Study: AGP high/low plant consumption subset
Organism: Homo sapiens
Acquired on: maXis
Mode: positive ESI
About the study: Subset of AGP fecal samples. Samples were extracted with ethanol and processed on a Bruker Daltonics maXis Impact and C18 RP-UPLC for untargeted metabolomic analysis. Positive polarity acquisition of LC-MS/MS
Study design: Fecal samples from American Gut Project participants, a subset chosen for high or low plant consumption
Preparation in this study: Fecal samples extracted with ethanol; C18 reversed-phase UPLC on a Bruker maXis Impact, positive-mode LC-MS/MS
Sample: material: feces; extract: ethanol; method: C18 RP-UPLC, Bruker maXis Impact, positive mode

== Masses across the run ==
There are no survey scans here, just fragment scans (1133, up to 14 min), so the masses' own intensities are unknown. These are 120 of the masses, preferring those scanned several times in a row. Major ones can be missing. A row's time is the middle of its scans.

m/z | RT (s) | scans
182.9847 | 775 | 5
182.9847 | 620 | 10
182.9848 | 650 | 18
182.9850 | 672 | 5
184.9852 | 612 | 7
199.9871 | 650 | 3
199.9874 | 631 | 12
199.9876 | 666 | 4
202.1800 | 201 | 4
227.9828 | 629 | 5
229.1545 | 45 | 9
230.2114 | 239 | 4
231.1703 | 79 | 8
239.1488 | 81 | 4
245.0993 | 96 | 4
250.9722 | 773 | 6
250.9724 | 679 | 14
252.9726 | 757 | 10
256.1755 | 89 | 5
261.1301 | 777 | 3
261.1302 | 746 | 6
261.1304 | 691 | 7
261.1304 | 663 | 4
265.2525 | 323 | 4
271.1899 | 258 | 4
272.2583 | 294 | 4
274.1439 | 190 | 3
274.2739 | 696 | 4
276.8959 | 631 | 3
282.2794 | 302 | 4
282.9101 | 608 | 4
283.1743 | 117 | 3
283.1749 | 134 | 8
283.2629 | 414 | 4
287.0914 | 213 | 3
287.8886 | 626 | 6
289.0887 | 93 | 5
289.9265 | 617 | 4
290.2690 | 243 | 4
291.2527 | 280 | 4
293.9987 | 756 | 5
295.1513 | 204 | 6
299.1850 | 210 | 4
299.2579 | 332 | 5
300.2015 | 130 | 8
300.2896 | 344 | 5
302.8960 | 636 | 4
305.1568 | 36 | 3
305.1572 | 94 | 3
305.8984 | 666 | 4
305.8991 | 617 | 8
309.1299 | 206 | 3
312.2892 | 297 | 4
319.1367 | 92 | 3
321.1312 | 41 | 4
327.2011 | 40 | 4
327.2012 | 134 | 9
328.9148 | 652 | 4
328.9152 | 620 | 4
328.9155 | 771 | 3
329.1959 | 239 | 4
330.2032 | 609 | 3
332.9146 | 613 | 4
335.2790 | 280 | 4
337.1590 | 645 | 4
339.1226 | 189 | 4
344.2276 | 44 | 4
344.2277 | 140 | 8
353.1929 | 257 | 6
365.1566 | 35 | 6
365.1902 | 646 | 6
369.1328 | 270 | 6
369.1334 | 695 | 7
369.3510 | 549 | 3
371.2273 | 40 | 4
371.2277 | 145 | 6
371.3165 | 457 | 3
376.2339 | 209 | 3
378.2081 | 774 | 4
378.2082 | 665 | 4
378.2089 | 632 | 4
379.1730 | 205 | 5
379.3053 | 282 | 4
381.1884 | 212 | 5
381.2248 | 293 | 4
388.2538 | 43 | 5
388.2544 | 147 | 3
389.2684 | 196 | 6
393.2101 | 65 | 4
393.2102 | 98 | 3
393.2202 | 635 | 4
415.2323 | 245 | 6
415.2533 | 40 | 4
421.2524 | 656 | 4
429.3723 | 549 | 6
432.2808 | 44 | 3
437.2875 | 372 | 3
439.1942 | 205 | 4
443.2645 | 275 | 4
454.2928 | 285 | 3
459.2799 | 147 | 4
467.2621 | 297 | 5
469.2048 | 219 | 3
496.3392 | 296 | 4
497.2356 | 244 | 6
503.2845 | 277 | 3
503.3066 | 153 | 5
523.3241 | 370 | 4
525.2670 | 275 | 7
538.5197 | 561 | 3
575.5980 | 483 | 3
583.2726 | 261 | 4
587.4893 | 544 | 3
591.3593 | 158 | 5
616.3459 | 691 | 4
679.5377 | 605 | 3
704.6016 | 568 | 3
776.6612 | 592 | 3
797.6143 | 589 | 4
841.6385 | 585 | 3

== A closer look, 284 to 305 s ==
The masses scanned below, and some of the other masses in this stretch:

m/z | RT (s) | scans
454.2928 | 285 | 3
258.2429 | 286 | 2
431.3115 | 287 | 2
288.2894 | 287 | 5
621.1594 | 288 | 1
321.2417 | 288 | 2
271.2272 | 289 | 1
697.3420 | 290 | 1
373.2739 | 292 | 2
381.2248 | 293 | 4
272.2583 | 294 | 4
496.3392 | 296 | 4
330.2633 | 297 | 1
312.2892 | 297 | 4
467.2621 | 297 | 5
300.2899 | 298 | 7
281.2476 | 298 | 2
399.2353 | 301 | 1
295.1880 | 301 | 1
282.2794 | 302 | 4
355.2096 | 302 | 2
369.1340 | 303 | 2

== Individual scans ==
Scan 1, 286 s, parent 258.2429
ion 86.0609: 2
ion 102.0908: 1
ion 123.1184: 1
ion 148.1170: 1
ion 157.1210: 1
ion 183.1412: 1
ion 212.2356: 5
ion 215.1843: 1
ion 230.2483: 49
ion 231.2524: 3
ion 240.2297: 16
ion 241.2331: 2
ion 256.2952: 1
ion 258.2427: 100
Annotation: Precursor loses CO to 230.2483, CH2O2 to 212.2356.

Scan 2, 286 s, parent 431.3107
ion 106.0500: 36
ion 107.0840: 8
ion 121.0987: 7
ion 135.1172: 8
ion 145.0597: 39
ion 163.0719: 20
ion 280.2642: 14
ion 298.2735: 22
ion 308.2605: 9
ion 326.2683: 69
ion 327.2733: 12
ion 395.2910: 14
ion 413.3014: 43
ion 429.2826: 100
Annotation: C22H43N2O6+; most likely C22H42N2O6 as [M+H]+. No structure assigned.

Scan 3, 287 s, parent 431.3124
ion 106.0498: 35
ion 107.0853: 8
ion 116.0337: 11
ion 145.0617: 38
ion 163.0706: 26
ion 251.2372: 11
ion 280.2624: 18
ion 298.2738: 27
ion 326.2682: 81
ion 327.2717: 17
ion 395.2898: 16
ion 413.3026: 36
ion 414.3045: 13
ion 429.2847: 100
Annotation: C22H43N2O6+; most likely C22H42N2O6 as [M+H]+. No structure assigned.

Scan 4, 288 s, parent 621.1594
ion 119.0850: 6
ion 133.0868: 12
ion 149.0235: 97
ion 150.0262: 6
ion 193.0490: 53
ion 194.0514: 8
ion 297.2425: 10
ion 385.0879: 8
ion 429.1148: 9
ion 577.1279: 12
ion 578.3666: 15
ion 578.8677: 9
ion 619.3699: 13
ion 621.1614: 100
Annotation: C32H29O13+; most likely C32H28O13 as [M+H]+. No structure assigned. Estimated probability 0.75.
Possible structures for C32H28O13 [M+H]+ (probability):
- O=C1OCCOCCOC(=O)c2ccc(cc2)C(=O)OCCOC(=O)c2ccc(cc2)C(=O)OCCOC(=O)c2ccc1cc2, p=44%
- not listed, p=56%
Assigned peaks:
- 119.0850 = C9H11+
- 149.0235 = C8H5O3+
- 193.0490 = C10H9O4+
- 429.1148 = C22H21O9+
- 621.1614 = precursor

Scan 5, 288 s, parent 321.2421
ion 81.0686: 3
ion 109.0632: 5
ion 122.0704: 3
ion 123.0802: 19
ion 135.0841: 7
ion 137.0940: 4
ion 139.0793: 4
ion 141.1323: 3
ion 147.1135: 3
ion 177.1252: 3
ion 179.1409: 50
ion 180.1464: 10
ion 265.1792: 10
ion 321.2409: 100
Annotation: Best ion formula, uncertain: C20H33O3+.

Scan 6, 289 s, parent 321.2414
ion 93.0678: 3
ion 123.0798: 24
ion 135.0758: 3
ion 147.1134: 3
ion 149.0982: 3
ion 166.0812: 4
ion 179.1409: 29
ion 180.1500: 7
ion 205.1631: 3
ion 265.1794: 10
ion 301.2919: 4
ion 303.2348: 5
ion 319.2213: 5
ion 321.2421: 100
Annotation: Best ion formula, uncertain: C20H33O3+.

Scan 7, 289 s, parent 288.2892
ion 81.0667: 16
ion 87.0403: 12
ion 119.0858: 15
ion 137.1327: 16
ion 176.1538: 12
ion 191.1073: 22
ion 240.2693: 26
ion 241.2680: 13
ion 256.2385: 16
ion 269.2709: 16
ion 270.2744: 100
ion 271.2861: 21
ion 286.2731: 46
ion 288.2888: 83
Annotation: Best ion formula, uncertain: C17H38NO2+.

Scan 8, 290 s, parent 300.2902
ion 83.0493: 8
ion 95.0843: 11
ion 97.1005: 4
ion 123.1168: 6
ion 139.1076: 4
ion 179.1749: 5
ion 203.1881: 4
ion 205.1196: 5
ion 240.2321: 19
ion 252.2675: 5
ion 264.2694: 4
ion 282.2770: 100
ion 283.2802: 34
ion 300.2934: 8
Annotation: C18H38NO2+; most likely C18H37NO2 as [M+H]+. No structure assigned. Estimated probability 0.89.
Assigned peaks:
- 83.0493 = C5H7O+
- 95.0843 = C7H11+
- 123.1168 = C9H15+
- 240.2321 = C15H30NO+ loss of C3H8O
- 252.2675 = C17H34N+ loss of CH4O2
- 282.2770 = C18H36NO+ loss of H2O

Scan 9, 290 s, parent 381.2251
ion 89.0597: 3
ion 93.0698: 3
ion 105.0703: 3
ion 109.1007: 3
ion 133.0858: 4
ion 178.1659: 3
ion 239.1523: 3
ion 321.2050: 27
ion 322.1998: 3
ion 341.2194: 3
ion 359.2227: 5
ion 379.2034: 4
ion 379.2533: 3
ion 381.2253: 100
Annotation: Best ion formula, uncertain: C19H34NaO6+. This scan alone may not settle the call. Estimated probability 0.77.
Assigned peaks:
- 89.0597 = C4H9O2+
- 93.0698 = C7H9+
- 105.0703 = C8H9+
- 109.1007 = C8H13+
- 133.0858 = C6H13O3+
- 321.2050 = C19H29O4+
- 381.2253 = precursor

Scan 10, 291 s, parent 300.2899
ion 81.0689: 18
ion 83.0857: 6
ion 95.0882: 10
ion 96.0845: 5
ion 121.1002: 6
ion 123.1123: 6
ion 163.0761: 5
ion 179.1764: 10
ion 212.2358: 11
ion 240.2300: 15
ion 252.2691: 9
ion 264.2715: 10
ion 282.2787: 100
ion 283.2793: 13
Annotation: C18H38NO2+; most likely C18H37NO2 as [M+H]+. No structure assigned. Estimated probability 0.74.
Assigned peaks:
- 81.0689 = C6H9+
- 83.0857 = C6H11+
- 121.1002 = C9H13+
- 212.2358 = C14H30N+ loss of C4H8O2
- 282.2787 = C18H36NO+ loss of H2O

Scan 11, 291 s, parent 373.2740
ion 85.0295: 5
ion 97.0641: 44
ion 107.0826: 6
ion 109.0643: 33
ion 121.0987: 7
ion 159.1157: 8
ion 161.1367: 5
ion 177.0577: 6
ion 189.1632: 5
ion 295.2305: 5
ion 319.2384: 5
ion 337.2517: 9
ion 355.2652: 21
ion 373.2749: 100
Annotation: Precursor loses 2 H2O to 337.2517. Low-mass fragments fit 159.1157 C12H15+, 109.0643 C7H9O+, 97.0641 C6H9O+.

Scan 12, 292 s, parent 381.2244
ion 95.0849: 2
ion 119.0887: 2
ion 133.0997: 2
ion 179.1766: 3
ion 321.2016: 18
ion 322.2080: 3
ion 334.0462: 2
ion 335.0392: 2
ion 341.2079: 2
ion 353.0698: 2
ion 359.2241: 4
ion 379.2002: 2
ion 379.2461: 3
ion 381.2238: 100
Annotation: Best ion formula, uncertain: C19H34NaO6+. Estimated probability 0.86.
Assigned peaks:
- 95.0849 = C7H11+
- 133.0997 = C10H13+
- 321.2016 = C17H30NaO4+ loss of C2H4O2
- 381.2238 = precursor

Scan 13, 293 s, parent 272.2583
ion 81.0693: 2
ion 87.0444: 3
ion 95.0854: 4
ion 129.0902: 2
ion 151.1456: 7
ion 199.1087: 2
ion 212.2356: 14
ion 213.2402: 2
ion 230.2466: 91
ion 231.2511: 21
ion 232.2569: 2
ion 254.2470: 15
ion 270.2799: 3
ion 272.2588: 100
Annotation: [M+H]+ of C16H33NO2; a weak lead is N-dodecyl-N-(2-hydroxyethyl)acetamide, CCCCCCCCCCCCN(CCO)C(C)=O or something close to it. Estimated probability 0.68.
Assigned peaks:
- 95.0854 = C7H11+
- 212.2356 = C14H30N+ loss of C2H4O2
- 230.2466 = C14H32NO+ loss of C2H2O
- 254.2470 = C16H32NO+ loss of H2O
- 272.2588 = precursor

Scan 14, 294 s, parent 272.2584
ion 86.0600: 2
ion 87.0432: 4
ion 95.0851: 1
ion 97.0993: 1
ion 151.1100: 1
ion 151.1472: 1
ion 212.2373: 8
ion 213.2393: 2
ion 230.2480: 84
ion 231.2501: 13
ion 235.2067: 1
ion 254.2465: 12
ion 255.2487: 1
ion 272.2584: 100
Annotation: Ion formula C16H34NO2+; adduct and structure open.

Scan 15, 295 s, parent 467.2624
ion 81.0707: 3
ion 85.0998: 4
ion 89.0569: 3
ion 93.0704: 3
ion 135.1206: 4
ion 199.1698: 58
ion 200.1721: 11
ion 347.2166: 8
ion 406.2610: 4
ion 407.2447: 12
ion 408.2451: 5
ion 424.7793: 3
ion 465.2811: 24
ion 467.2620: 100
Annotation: Best ion formula, uncertain: C23H40NaO8+. This scan alone may not settle the call.

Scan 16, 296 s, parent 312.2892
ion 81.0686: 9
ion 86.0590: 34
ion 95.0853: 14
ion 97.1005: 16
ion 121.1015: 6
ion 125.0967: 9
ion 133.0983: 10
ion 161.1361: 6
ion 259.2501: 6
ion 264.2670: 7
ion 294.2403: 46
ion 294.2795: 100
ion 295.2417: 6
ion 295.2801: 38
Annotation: Low-mass fragments fit 97.1005 C7H13+, 95.0853 C7H11+.

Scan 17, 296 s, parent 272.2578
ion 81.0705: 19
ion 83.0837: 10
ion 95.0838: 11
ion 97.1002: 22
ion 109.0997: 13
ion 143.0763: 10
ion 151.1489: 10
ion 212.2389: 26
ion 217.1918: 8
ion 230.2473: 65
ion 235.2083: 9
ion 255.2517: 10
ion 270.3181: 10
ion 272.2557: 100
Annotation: Ion formula C16H34NO2+; adduct and structure open.

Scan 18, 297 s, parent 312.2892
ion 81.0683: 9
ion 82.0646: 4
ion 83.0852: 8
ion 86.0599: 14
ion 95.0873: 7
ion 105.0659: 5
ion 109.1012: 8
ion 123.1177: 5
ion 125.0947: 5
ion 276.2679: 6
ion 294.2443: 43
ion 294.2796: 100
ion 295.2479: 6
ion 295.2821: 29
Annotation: Low-mass fragments fit 109.1012 C8H13+, 86.0599 C4H8NO+, 83.0852 C6H11+.

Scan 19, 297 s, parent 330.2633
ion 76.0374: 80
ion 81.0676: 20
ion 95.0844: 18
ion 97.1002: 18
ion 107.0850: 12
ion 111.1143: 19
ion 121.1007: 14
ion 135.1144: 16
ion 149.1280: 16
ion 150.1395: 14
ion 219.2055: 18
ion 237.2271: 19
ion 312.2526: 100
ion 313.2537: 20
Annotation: Precursor loses H2O to 312.2526. Low-mass fragments fit 121.1007 C9H13+, 107.0850 C8H11+, 97.1002 C7H13+.

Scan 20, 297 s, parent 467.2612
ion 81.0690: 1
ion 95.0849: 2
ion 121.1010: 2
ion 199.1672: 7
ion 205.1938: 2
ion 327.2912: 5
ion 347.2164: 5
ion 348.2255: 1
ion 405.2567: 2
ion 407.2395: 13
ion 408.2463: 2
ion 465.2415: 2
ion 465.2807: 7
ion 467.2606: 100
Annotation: C23H40NaO8+; most likely C23H40O8 as [M+Na]+. No structure assigned.

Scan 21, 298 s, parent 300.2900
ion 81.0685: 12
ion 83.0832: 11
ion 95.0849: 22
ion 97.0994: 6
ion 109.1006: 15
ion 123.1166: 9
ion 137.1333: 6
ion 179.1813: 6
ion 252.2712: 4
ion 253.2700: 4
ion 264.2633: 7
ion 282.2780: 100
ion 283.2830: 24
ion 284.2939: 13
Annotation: C18H38NO2+; most likely C18H37NO2 as [M+H]+. No structure assigned. Estimated probability 0.90.
Assigned peaks:
- 95.0849 = C7H11+
- 109.1006 = C8H13+
- 123.1166 = C9H15+
- 282.2780 = C18H36NO+ loss of H2O

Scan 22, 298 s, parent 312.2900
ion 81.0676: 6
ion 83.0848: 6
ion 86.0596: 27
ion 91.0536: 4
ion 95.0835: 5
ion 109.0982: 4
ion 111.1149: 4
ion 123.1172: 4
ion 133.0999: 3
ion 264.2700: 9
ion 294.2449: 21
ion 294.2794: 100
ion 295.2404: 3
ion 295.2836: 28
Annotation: Precursor loses H2O to 294.2794. Low-mass fragments fit 86.0596 C4H8NO+, 83.0848 C6H11+.

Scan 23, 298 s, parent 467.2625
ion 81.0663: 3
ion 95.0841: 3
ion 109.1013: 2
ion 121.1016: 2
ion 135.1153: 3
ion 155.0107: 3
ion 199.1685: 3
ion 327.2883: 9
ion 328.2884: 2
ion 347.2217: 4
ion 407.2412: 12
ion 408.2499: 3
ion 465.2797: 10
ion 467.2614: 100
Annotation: C23H40NaO8+; most likely C23H40O8 as [M+Na]+. No structure assigned. This scan alone may not settle the call. Estimated probability 0.80.
Assigned peaks:
- 109.1013 = C8H13+
- 121.1016 = C9H13+
- 199.1685 = C12H23O2+
- 327.2883 = C20H39O3+
- 407.2412 = C23H35O6+
- 408.2499 = C23H36O6+•
- 467.2614 = precursor

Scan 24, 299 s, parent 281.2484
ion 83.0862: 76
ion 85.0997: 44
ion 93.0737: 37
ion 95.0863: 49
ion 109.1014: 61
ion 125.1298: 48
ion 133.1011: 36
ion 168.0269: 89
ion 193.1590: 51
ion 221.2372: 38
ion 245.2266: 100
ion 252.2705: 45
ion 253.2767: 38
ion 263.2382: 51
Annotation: Ion formula C18H33O2+; adduct and structure open. This scan alone may not settle the call. Much of the strong signal is not assigned to this ion.

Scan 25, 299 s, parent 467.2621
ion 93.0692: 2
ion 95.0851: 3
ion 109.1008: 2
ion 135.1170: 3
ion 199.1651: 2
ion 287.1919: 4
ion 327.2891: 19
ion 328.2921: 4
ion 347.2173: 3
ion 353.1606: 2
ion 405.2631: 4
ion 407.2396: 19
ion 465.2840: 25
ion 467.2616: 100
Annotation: C23H40NaO8+; most likely C23H40O8 as [M+Na]+. No structure assigned. Estimated probability 0.92.
Assigned peaks:
- 93.0692 = C7H9+
- 95.0851 = C7H11+
- 109.1008 = C8H13+
- 135.1170 = C10H15+
- 327.2891 = C20H39O3+
- 347.2173 = C19H32NaO4+
- 407.2396 = C21H36NaO6+ loss of C2H4O2
- 467.2616 = precursor

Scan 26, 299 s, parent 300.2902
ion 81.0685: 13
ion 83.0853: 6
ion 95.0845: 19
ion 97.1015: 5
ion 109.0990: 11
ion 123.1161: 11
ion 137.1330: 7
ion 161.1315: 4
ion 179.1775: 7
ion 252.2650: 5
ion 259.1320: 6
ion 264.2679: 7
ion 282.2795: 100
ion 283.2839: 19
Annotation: Ion formula C18H38NO2+; adduct and structure open.

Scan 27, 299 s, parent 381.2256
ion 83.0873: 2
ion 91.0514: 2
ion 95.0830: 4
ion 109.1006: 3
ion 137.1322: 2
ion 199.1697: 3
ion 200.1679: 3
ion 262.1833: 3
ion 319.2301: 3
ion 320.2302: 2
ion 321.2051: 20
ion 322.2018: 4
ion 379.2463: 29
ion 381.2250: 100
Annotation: Ion formula C19H34NaO6+; adduct and structure open. This scan alone may not settle the call.

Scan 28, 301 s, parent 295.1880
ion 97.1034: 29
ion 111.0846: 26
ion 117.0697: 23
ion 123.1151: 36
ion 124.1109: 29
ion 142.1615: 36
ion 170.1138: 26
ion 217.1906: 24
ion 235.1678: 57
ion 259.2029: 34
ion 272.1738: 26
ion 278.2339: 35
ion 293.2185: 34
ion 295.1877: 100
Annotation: Best ion formula, uncertain: C15H28NaO4+.

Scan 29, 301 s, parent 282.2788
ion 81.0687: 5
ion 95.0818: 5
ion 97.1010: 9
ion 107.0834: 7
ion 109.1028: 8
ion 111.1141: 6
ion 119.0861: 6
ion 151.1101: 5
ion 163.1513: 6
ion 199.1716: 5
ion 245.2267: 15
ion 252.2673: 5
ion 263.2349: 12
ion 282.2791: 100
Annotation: Best ion formula, uncertain: C18H36NO+.

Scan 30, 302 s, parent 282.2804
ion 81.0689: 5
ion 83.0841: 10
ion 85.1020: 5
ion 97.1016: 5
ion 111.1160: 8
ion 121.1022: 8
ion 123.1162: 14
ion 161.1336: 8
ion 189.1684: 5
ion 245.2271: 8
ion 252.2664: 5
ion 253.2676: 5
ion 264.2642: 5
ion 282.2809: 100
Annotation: Low-mass fragments fit 123.1162 C9H15+.

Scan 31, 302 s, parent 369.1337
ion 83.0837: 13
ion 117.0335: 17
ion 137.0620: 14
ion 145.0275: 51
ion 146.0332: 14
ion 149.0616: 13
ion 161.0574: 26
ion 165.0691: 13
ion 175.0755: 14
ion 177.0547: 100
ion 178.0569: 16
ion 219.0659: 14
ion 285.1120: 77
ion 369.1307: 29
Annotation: No annotation.

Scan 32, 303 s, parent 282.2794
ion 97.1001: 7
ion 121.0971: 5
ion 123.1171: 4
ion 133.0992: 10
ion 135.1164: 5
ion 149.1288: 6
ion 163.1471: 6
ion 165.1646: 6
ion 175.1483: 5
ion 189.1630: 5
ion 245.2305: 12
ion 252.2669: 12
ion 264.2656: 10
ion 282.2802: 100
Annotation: Precursor loses CH2O to 252.2669.

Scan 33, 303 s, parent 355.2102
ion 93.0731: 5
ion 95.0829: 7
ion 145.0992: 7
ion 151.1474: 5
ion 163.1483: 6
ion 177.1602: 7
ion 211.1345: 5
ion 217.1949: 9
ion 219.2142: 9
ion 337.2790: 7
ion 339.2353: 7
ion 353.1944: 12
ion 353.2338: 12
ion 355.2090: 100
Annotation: Low-mass fragments fit 151.1474 C11H19+.

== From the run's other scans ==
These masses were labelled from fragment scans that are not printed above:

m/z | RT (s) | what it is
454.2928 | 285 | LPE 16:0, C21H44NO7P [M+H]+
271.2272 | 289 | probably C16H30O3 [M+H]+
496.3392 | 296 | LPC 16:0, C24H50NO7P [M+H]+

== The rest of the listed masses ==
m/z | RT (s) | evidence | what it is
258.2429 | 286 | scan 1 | no label
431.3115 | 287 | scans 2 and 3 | probably C22H42N2O6 [M+H]+
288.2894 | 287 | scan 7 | tentatively C17H38NO2+
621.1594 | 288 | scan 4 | probably C32H28O13 [M+H]+
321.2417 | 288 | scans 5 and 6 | tentatively C20H33O3+
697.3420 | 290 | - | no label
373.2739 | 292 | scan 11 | no label
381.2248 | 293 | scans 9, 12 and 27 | tentatively C19H34NaO6+
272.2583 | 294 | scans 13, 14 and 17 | tentatively N-dodecyl-N-(2-hydroxyethyl)acetamide or an isomer, C16H33NO2 [M+H]+, usually a lab contaminant
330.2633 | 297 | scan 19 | no label
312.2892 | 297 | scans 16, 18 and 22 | no label
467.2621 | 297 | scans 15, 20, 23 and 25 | probably C23H40O8 [M+Na]+
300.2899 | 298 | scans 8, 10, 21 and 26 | probably C18H37NO2 [M+H]+
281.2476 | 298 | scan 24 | probably C18H33O2+ (the spectrum may be mixed)
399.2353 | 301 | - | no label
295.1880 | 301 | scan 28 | tentatively C15H28NaO4+
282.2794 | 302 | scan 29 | tentatively C18H36NO+
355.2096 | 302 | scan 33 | no label
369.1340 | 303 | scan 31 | no label